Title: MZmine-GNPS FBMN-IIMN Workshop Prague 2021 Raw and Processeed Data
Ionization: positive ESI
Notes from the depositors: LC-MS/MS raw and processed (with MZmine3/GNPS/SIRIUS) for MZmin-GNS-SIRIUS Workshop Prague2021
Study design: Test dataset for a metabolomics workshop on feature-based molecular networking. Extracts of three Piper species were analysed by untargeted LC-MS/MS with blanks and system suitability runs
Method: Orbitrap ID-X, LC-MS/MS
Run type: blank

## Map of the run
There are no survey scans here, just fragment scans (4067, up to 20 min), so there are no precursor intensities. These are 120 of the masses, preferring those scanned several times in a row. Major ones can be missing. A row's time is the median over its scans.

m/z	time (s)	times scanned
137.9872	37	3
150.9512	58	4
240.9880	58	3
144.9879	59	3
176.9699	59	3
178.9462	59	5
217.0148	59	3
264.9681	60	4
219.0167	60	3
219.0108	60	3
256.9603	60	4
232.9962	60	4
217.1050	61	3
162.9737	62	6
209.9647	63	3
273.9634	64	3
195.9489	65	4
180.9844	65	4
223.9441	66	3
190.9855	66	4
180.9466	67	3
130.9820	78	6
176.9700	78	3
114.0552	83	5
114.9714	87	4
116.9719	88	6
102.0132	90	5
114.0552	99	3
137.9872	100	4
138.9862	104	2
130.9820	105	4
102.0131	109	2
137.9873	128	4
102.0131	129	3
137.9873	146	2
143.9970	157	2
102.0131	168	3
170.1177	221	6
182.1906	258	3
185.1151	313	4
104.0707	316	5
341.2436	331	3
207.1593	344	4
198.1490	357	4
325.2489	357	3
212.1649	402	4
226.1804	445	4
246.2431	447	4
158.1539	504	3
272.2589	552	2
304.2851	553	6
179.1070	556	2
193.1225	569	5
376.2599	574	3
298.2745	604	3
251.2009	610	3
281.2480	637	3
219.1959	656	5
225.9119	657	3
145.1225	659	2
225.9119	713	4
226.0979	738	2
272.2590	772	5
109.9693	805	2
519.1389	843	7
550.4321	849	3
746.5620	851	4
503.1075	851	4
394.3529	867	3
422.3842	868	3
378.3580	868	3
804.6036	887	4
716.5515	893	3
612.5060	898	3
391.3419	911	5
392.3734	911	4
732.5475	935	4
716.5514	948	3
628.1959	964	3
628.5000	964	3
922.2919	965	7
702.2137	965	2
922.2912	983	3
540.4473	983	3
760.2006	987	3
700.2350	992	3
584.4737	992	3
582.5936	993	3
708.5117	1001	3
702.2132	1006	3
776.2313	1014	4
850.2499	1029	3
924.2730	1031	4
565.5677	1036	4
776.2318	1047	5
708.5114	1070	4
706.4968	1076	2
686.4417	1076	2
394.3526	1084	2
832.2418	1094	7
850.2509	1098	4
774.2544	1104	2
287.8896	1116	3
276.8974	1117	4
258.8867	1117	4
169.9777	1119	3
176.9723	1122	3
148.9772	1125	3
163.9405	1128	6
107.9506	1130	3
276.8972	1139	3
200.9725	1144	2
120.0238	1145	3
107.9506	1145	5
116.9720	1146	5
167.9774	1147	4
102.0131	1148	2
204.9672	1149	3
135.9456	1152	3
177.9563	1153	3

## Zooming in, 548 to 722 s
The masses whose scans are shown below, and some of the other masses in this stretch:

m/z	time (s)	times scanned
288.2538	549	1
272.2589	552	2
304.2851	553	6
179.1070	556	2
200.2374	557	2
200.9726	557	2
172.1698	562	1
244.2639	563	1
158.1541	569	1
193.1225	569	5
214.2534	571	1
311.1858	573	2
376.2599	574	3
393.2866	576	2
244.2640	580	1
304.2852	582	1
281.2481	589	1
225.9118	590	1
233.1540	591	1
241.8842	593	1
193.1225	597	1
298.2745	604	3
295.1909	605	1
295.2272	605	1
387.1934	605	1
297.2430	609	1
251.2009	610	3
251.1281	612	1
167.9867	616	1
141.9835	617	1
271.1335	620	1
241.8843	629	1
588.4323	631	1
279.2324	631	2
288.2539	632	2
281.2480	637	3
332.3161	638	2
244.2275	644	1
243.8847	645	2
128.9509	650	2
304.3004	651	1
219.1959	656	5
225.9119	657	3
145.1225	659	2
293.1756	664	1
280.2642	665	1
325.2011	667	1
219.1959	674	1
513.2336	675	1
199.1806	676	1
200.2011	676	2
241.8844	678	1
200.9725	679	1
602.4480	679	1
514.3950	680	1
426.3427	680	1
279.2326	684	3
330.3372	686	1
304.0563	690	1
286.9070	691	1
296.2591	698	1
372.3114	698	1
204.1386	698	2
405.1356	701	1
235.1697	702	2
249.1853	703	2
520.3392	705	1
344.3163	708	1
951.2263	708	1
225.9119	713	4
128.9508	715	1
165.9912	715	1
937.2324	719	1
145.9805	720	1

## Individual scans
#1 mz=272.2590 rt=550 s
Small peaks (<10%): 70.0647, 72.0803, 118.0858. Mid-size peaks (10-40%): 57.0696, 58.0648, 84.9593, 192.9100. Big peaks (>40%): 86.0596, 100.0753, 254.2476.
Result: Composition C16H34NO2+; not identified further.
Peak formulas, by exact mass: m/z 57.0696 C4H9+; m/z 58.0648 C3H8N+; m/z 70.0647 C4H8N+; m/z 72.0803 C4H10N+; m/z 86.0596 C4H8NO+; m/z 100.0753 C5H10NO+; m/z 118.0858 C5H12NO2+; m/z 254.2476 C16H32NO+ (H2O lost)

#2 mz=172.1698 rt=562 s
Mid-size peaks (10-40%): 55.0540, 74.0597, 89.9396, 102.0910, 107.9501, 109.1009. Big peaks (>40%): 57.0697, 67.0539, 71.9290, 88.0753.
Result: C10H22NO+; most likely C10H21NO as [M+H]+. No structure assigned.
Candidates for C10H21NO [M+H]+, with the chance of each: Decanamide, CCCCCCCCCC(N)=O (44%); not listed (56%)
Peak formulas, by exact mass: m/z 55.0540 C4H7+; m/z 57.0697 C4H9+; m/z 67.0539 C5H7+; m/z 74.0597 C3H8NO+ (C7H14 lost); m/z 88.0753 C4H10NO+ (C6H12 lost); m/z 102.0910 C5H12NO+ (C5H10 lost); m/z 109.1009 C8H13+

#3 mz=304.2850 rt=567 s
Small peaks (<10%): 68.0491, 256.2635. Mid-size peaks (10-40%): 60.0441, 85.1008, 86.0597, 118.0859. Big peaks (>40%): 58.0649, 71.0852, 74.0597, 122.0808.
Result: Composition C17H38NO3+; not identified further.
Peak formulas, by exact mass: m/z 58.0649 C3H8N+; m/z 60.0441 C2H6NO+; m/z 68.0491 C4H6N+; m/z 71.0852 C5H11+; m/z 74.0597 C3H8NO+; m/z 85.1008 C6H13+; m/z 86.0597 C4H8NO+; m/z 118.0859 C5H12NO2+; m/z 122.0808 C4H12NO3+; m/z 256.2635 C16H34NO+ (CH4O2 lost)

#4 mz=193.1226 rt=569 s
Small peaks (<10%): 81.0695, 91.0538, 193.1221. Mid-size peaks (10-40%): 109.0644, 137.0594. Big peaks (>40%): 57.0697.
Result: Composition C12H17O2+; not identified further.
Peak formulas, by exact mass: m/z 57.0697 C4H9+; m/z 109.0644 C7H9O+ (C5H8O lost); m/z 137.0594 C8H9O2+ (C4H8 lost); m/z 193.1221 C12H17O2+ (precursor)

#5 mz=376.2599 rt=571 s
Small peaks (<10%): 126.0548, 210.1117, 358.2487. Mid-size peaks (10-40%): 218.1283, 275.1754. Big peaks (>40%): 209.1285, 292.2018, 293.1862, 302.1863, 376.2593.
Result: Composition C21H34N3O3+; not identified further.
Peak formulas, by exact mass: m/z 126.0548 C6H8NO2+; m/z 209.1285 C11H17N2O2+; m/z 210.1117 C11H16NO3+; m/z 218.1283 C12H16N3O+; m/z 275.1754 C16H23N2O2+; m/z 292.2018 C16H26N3O2+ (C5H8O lost); m/z 293.1862 C16H25N2O3+ (C5H9N lost); m/z 302.1863 C17H24N3O2+ (C4H10O lost); m/z 358.2487 C21H32N3O2+ (H2O lost); m/z 376.2593 C21H34N3O3+ (precursor)

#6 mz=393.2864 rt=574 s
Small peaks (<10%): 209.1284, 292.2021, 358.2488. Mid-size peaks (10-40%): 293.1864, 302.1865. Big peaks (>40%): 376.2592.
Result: [M+NH4]+ of C21H33N3O3; best candidate, uncertain: CC(C)(C)C(=O)Nc1cc(NC(=O)C(C)(C)C)cc(NC(=O)C(C)(C)C)c1. Likely class: Benzene and substituted derivatives.
Candidates for C21H33N3O3 [M+NH4]+, with the chance of each: CC(C)(C)C(=O)Nc1cc(NC(=O)C(C)(C)C)cc(NC(=O)C(C)(C)C)c1 (65%); N-[3,5-bis(2-methylbutanoylamino)phenyl]-2-methylbutanamide, CCC(C)C(=O)Nc1cc(NC(=O)C(C)CC)cc(NC(=O)C(C)CC)c1 (5%); not listed (30%)
Peak formulas, by exact mass: m/z 209.1284 C11H17N2O2+; m/z 293.1864 C16H25N2O3+; m/z 302.1865 C19H26O3+•; m/z 376.2592 C21H34N3O3+ (NH3 lost)

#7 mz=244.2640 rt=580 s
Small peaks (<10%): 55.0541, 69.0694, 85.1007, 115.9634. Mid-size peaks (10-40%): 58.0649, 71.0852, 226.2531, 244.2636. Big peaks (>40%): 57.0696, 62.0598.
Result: C15H34NO+; most likely C15H33NO as [M+H]+. No structure assigned.
Candidates for C15H33NO [M+H]+, with the chance of each: 2-(tridecan-2-ylamino)ethanol, CCCCCCCCCCCC(C)NCCO (15%); not listed (85%)
Peak formulas, by exact mass: m/z 57.0696 C4H9+; m/z 58.0649 C3H8N+; m/z 62.0598 C2H8NO+; m/z 69.0694 C5H9+; m/z 71.0852 C5H11+; m/z 85.1007 C6H13+; m/z 226.2531 C15H32N+ (H2O lost); m/z 244.2636 C15H34NO+ (precursor)

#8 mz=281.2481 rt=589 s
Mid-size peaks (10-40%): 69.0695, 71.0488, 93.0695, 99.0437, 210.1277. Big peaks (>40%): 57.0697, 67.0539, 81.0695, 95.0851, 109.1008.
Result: Composition C18H33O2+; not identified further. Another ion of the same compound would help confirm this.
Peak formulas, by exact mass: m/z 57.0697 C4H9+; m/z 67.0539 C5H7+; m/z 69.0695 C5H9+; m/z 71.0488 C4H7O+; m/z 81.0695 C6H9+; m/z 93.0695 C7H9+; m/z 95.0851 C7H11+; m/z 99.0437 C5H7O2+; m/z 109.1008 C8H13+

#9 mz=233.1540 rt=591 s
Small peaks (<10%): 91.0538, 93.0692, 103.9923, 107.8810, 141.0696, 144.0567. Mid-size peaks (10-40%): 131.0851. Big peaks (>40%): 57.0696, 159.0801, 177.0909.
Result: Composition C15H21O2+; not identified further.
Peak formulas, by exact mass: m/z 57.0696 C4H9+; m/z 91.0538 C7H7+; m/z 93.0692 C7H9+; m/z 131.0851 C10H11+; m/z 159.0801 C11H11O+ (C4H10O lost); m/z 177.0909 C11H13O2+ (C4H8 lost)

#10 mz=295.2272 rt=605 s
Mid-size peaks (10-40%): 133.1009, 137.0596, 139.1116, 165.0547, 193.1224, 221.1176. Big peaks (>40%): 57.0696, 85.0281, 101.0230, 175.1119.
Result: Composition C18H31O3+; not identified further.
Peak formulas, by exact mass: m/z 57.0696 C4H9+; m/z 85.0281 C4H5O2+; m/z 101.0230 C4H5O3+; m/z 133.1009 C10H13+; m/z 137.0596 C8H9O2+; m/z 139.1116 C9H15O+; m/z 193.1224 C12H17O2+

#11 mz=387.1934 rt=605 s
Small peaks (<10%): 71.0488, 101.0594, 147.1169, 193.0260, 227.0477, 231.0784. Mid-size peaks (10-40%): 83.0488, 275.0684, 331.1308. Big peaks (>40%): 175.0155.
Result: No confident match or formula.

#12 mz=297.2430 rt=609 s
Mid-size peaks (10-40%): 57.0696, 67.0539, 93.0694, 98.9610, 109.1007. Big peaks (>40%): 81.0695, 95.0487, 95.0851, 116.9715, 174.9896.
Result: Composition C18H33O3+; not identified further.
Peak formulas, by exact mass: m/z 57.0696 C4H9+; m/z 67.0539 C5H7+; m/z 81.0695 C6H9+; m/z 93.0694 C7H9+; m/z 95.0487 C6H7O+; m/z 95.0851 C7H11+; m/z 109.1007 C8H13+

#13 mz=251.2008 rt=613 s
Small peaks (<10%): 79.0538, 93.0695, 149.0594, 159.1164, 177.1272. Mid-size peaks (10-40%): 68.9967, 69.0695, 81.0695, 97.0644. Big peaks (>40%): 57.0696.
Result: C16H27O2+; most likely C16H26O2 as [M+H]+. No structure assigned.
Peak formulas, by exact mass: m/z 57.0696 C4H9+; m/z 68.9967 C3HO2+; m/z 69.0695 C5H9+; m/z 79.0538 C6H7+; m/z 81.0695 C6H9+; m/z 93.0695 C7H9+; m/z 97.0644 C6H9O+; m/z 177.1272 C12H17O+ (C4H10O lost)

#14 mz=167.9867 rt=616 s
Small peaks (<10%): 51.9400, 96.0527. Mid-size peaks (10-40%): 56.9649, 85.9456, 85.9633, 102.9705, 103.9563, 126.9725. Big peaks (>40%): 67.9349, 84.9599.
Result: Likely inorganic or metal-containing ion.

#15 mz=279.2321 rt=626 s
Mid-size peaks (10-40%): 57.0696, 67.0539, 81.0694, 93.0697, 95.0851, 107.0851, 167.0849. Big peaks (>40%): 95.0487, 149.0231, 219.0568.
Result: Composition C18H31O2+; not identified further.
Peak formulas, by exact mass: m/z 57.0696 C4H9+; m/z 67.0539 C5H7+; m/z 81.0694 C6H9+; m/z 93.0697 C7H9+; m/z 95.0487 C6H7O+; m/z 95.0851 C7H11+; m/z 107.0851 C8H11+

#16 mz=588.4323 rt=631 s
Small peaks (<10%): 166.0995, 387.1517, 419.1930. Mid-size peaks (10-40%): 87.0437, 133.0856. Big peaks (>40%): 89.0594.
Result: C28H62NO11+; most likely C28H58O11 as [M+NH4]+. No structure assigned.
Candidates for C28H58O11 [M+NH4]+, with the chance of each: CCCCCCCCOCCOCCOCCOCCOCCOCCOCCOCCOCCOCCO (35%); CCCCC(CC)COCCOCCOCCOCCOCCOCCOCCOCCOCCOCCO (7%); not listed (58%)
Peak formulas, by exact mass: m/z 87.0437 C4H7O2+; m/z 89.0594 C4H9O2+; m/z 133.0856 C6H13O3+

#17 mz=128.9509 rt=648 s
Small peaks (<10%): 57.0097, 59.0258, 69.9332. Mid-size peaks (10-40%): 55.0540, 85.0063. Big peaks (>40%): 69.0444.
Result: Unassigned.

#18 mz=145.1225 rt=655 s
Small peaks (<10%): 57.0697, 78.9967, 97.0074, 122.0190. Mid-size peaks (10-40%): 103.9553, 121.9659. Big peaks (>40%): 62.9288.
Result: C8H17O2+; most likely C8H16O2 as [M+H]+. No structure assigned. Some main peaks are unassigned, so the spectrum may be mixed.

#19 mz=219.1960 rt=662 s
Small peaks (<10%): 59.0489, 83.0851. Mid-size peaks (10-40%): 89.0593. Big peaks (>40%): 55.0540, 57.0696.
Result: C12H27O3+; most likely C12H26O3 as [M+H]+. No structure assigned. Likely class: Organooxygen compounds.
Candidates for C12H26O3 [M+H]+, with the chance of each: 1-[2-(2-butoxyethoxy)ethoxy]butane, CCCCOCCOCCOCCCC (16%); 2-(2-octoxyethoxy)ethanol, CCCCCCCCOCCOCCO (3%); not listed (81%)
Peak formulas, by exact mass: m/z 55.0540 C4H7+; m/z 57.0696 C4H9+; m/z 83.0851 C6H11+

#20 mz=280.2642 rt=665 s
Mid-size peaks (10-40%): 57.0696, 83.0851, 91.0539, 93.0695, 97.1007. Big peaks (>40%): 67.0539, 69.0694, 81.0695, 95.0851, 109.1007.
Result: Composition C18H34NO+; not identified further.
Peak formulas, by exact mass: m/z 57.0696 C4H9+; m/z 67.0539 C5H7+; m/z 69.0694 C5H9+; m/z 81.0695 C6H9+; m/z 83.0851 C6H11+; m/z 91.0539 C7H7+; m/z 93.0695 C7H9+; m/z 95.0851 C7H11+; m/z 97.1007 C7H13+; m/z 109.1007 C8H13+

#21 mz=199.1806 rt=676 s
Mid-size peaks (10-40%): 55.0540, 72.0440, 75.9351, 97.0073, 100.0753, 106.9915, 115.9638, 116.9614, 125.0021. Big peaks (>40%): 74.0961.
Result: Ion formula probably C11H23N2O+. This spectrum alone may not be enough to confirm it.
Candidates for C11H22N2O [M+H]+, with the chance of each: 3-cyclohexyl-1,1-diethylurea, CCN(CC)C(=O)NC1CCCCC1 (14%); not listed (86%)
Peak formulas, by exact mass: m/z 55.0540 C4H7+; m/z 72.0440 C3H6NO+; m/z 74.0961 C4H12N+; m/z 100.0753 C5H10NO+ (C6H13N lost)

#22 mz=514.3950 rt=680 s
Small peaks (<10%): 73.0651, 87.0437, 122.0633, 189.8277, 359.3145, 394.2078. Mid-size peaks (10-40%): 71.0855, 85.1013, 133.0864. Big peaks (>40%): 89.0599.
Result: C25H56NO9+; most likely C25H52O9 as [M+NH4]+. No structure assigned. Likely class: Organooxygen compounds.
Candidates for C25H52O9 [M+NH4]+, with the chance of each: CCCCCCCCCOCCOCCOCCOCCOCCOCCOCCOCCO (46%); CC(C)CCCCCCOCCOCCOCCOCCOCCOCCOCCOCCO (in silico) (3%); not listed (51%)
Peak formulas, by exact mass: m/z 71.0855 C5H11+; m/z 73.0651 C4H9O+; m/z 85.1013 C6H13+; m/z 87.0437 C4H7O2+; m/z 89.0599 C4H9O2+; m/z 133.0864 C6H13O3+

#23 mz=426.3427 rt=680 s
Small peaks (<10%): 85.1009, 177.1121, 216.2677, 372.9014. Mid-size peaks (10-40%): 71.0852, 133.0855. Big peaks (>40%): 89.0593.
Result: Tentatively CCCCCCCCCOCCOCCOCCOCCOCCOCCO or a related isomer (C21H44O7, [M+NH4]+).
Candidates for C21H44O7 [M+NH4]+, with the chance of each: CCCCCCCCCOCCOCCOCCOCCOCCOCCO (37%); CC(C)CCCCCCOCCOCCOCCOCCOCCOCCO (in silico) (4%); not listed (59%)
Peak formulas, by exact mass: m/z 71.0852 C5H11+; m/z 85.1009 C6H13+; m/z 89.0593 C4H9O2+; m/z 133.0855 C6H13O3+; m/z 177.1121 C8H17O4+

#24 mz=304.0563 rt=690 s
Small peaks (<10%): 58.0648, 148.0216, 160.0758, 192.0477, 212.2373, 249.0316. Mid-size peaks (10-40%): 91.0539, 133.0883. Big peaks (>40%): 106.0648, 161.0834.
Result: Formula candidates: C16H15ClNOS+ 0.74. The first would be C16H14ClNOS as [M+H]+. Under C16H15ClNOS+: peaks explained: 192.0477 C10H10NOS+, 106.0648 C7H8N+, 91.0539 C7H7+, 58.0648 C3H8N+.

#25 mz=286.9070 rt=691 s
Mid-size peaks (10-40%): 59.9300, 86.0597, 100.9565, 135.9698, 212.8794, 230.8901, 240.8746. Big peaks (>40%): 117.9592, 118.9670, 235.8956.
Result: Likely inorganic or metal-containing ion.

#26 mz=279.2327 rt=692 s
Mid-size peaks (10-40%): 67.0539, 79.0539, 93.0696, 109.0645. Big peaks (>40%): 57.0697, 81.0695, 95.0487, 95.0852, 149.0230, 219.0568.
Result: Composition C18H31O2+; not identified further.
Peak formulas, by exact mass: m/z 57.0697 C4H9+; m/z 67.0539 C5H7+; m/z 79.0539 C6H7+; m/z 81.0695 C6H9+; m/z 93.0696 C7H9+; m/z 95.0487 C6H7O+; m/z 95.0852 C7H11+; m/z 109.0645 C7H9O+

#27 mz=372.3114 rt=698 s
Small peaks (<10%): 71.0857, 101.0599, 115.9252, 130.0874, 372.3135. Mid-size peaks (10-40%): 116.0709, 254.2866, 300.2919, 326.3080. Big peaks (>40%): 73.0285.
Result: Formula candidates: C21H42NO4+ 0.86. The first would be C21H41NO4 as [M+H]+. Under C21H42NO4+: assigned product ions: 116.0709 C5H10NO2+, 101.0599 C5H9O2+, 73.0285 C3H5O2+, 71.0857 C5H11+.

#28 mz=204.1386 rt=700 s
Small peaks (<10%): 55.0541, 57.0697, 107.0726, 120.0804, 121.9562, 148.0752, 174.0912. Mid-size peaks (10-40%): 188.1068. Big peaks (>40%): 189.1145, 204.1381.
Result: C13H18NO+; most likely C13H17NO as [M+H]+. No structure assigned.
Peak formulas, by exact mass: m/z 120.0804 C8H10N+ (C5H8O lost); m/z 148.0752 C9H10NO+ (C4H8 lost); m/z 174.0912 C11H12NO+ (C2H6 lost); m/z 188.1068 C12H14NO+ (CH4 lost); m/z 189.1145 C12H15NO+•; m/z 204.1381 C13H18NO+ (precursor)

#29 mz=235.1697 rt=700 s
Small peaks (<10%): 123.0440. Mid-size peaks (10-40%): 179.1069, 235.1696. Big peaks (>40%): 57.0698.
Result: Composition C15H23O2+; not identified further.
Peak formulas, by exact mass: m/z 57.0698 C4H9+; m/z 123.0440 C7H7O2+; m/z 179.1069 C11H15O2+ (C4H8 lost); m/z 235.1696 C15H23O2+ (precursor)

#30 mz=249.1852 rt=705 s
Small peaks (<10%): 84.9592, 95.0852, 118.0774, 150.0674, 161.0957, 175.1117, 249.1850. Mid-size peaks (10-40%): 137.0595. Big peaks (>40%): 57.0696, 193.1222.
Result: Composition C16H25O2+; not identified further.
Peak formulas, by exact mass: m/z 57.0696 C4H9+; m/z 137.0595 C8H9O2+; m/z 193.1222 C12H17O2+ (C4H8 lost); m/z 249.1850 C16H25O2+ (precursor)

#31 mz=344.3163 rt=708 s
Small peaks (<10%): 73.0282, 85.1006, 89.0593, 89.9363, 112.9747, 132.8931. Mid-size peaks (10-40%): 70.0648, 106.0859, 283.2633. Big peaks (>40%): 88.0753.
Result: Tentatively N,N-bis(2-hydroxyethyl)hexadecanamide, CCCCCCCCCCCCCCCC(=O)N(CCO)CCO or a related isomer (C20H41NO3, [M+H]+).
Peak formulas, by exact mass: m/z 70.0648 C4H8N+; m/z 73.0282 C3H5O2+; m/z 88.0753 C4H10NO+; m/z 106.0859 C4H12NO2+; m/z 283.2633 C18H35O2+ (C2H7NO lost)

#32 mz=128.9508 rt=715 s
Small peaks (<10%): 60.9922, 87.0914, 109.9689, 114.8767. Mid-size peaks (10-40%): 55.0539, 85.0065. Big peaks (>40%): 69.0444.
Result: Not annotated.

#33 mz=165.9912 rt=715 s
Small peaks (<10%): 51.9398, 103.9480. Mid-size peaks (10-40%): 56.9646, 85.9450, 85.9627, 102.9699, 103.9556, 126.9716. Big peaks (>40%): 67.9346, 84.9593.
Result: Likely inorganic or metal-containing ion.

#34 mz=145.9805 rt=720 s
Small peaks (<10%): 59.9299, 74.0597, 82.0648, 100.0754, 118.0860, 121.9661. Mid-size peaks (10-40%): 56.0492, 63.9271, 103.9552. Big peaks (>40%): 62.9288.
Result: Likely inorganic or metal-containing ion.

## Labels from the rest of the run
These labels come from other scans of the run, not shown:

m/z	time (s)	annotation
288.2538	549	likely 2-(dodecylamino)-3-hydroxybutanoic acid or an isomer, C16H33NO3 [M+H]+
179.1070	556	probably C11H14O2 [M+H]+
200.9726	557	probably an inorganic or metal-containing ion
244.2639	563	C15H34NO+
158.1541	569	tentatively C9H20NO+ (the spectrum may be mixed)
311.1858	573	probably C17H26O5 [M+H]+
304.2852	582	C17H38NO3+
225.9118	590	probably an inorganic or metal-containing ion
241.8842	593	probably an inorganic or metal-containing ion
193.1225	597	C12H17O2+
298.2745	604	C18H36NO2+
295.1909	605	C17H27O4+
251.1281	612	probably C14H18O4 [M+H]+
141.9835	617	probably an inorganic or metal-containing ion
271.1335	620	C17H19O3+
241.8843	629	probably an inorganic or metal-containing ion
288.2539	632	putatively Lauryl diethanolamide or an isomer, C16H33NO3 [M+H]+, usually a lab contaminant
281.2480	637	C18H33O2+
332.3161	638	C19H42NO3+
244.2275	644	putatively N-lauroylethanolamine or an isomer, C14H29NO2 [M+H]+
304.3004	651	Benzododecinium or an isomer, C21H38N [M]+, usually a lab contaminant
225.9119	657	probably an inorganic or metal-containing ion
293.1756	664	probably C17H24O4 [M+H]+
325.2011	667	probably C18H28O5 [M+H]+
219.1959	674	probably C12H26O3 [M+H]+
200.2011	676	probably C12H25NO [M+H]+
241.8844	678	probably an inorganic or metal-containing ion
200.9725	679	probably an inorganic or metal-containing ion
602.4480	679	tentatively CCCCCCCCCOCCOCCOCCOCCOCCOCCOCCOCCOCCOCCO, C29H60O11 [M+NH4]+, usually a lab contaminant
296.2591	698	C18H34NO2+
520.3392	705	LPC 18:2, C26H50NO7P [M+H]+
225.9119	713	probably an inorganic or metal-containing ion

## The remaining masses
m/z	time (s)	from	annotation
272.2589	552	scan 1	C16H34NO2+
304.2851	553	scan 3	C17H38NO3+
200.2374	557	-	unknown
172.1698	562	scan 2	probably C10H21NO [M+H]+
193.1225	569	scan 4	C12H17O2+
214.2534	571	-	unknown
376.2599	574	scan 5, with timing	probably [M+H]+ of the molecule that gives 393.2866 (C21H33N3O3), usually a lab contaminant
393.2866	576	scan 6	tentatively CC(C)(C)C(=O)Nc1cc(NC(=O)C(C)(C)C)cc(NC(=O)C(C)(C)C)c1, C21H33N3O3 [M+NH4]+, usually a lab contaminant
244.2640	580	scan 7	probably C15H33NO [M+H]+
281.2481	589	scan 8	probably C18H33O2+
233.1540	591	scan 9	C15H21O2+
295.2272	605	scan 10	C18H31O3+
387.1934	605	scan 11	unknown
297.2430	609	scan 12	C18H33O3+
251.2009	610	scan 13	probably C16H26O2 [M+H]+
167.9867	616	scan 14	probably an inorganic or metal-containing ion
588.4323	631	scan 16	probably C28H58O11 [M+NH4]+
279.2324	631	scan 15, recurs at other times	C18H31O2+ (perhaps background, or a peak's tail)
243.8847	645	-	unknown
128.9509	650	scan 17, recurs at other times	unknown (perhaps background, or a peak's tail)
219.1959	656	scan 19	probably C12H26O3 [M+H]+
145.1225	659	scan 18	probably C8H16O2 [M+H]+ (the spectrum may be mixed)
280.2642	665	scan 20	C18H34NO+
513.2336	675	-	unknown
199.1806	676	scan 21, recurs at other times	tentatively C11H23N2O+ (perhaps background, or a peak's tail)
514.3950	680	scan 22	probably C25H52O9 [M+NH4]+
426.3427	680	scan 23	tentatively CCCCCCCCCOCCOCCOCCOCCOCCOCCO or an isomer, C21H44O7 [M+NH4]+, usually a lab contaminant
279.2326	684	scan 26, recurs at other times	C18H31O2+ (perhaps background, or a peak's tail)
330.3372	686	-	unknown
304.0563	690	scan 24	unknown
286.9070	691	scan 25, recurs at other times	probably an inorganic or metal-containing ion (perhaps background, or a peak's tail)
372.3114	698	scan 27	unknown
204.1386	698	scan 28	probably C13H17NO [M+H]+
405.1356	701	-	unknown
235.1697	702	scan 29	C15H23O2+
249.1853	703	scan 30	C16H25O2+
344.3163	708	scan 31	tentatively N,N-bis(2-hydroxyethyl)hexadecanamide or an isomer, C20H41NO3 [M+H]+, usually a lab contaminant
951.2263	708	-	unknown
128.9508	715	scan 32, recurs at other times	unknown (perhaps background, or a peak's tail)
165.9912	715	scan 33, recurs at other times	probably an inorganic or metal-containing ion (perhaps background, or a peak's tail)
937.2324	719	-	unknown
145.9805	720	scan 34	probably an inorganic or metal-containing ion

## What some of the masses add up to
- At 576 s, 2 masses probably come from one molecule, tentatively CC(C)(C)C(=O)Nc1cc(NC(=O)C(C)(C)C)cc(NC(=O)C(C)(C)C)c1 (C21H33N3O3), usually a lab contaminant: 393.2866 [M+NH4]+ and 376.2599 [M+H]+.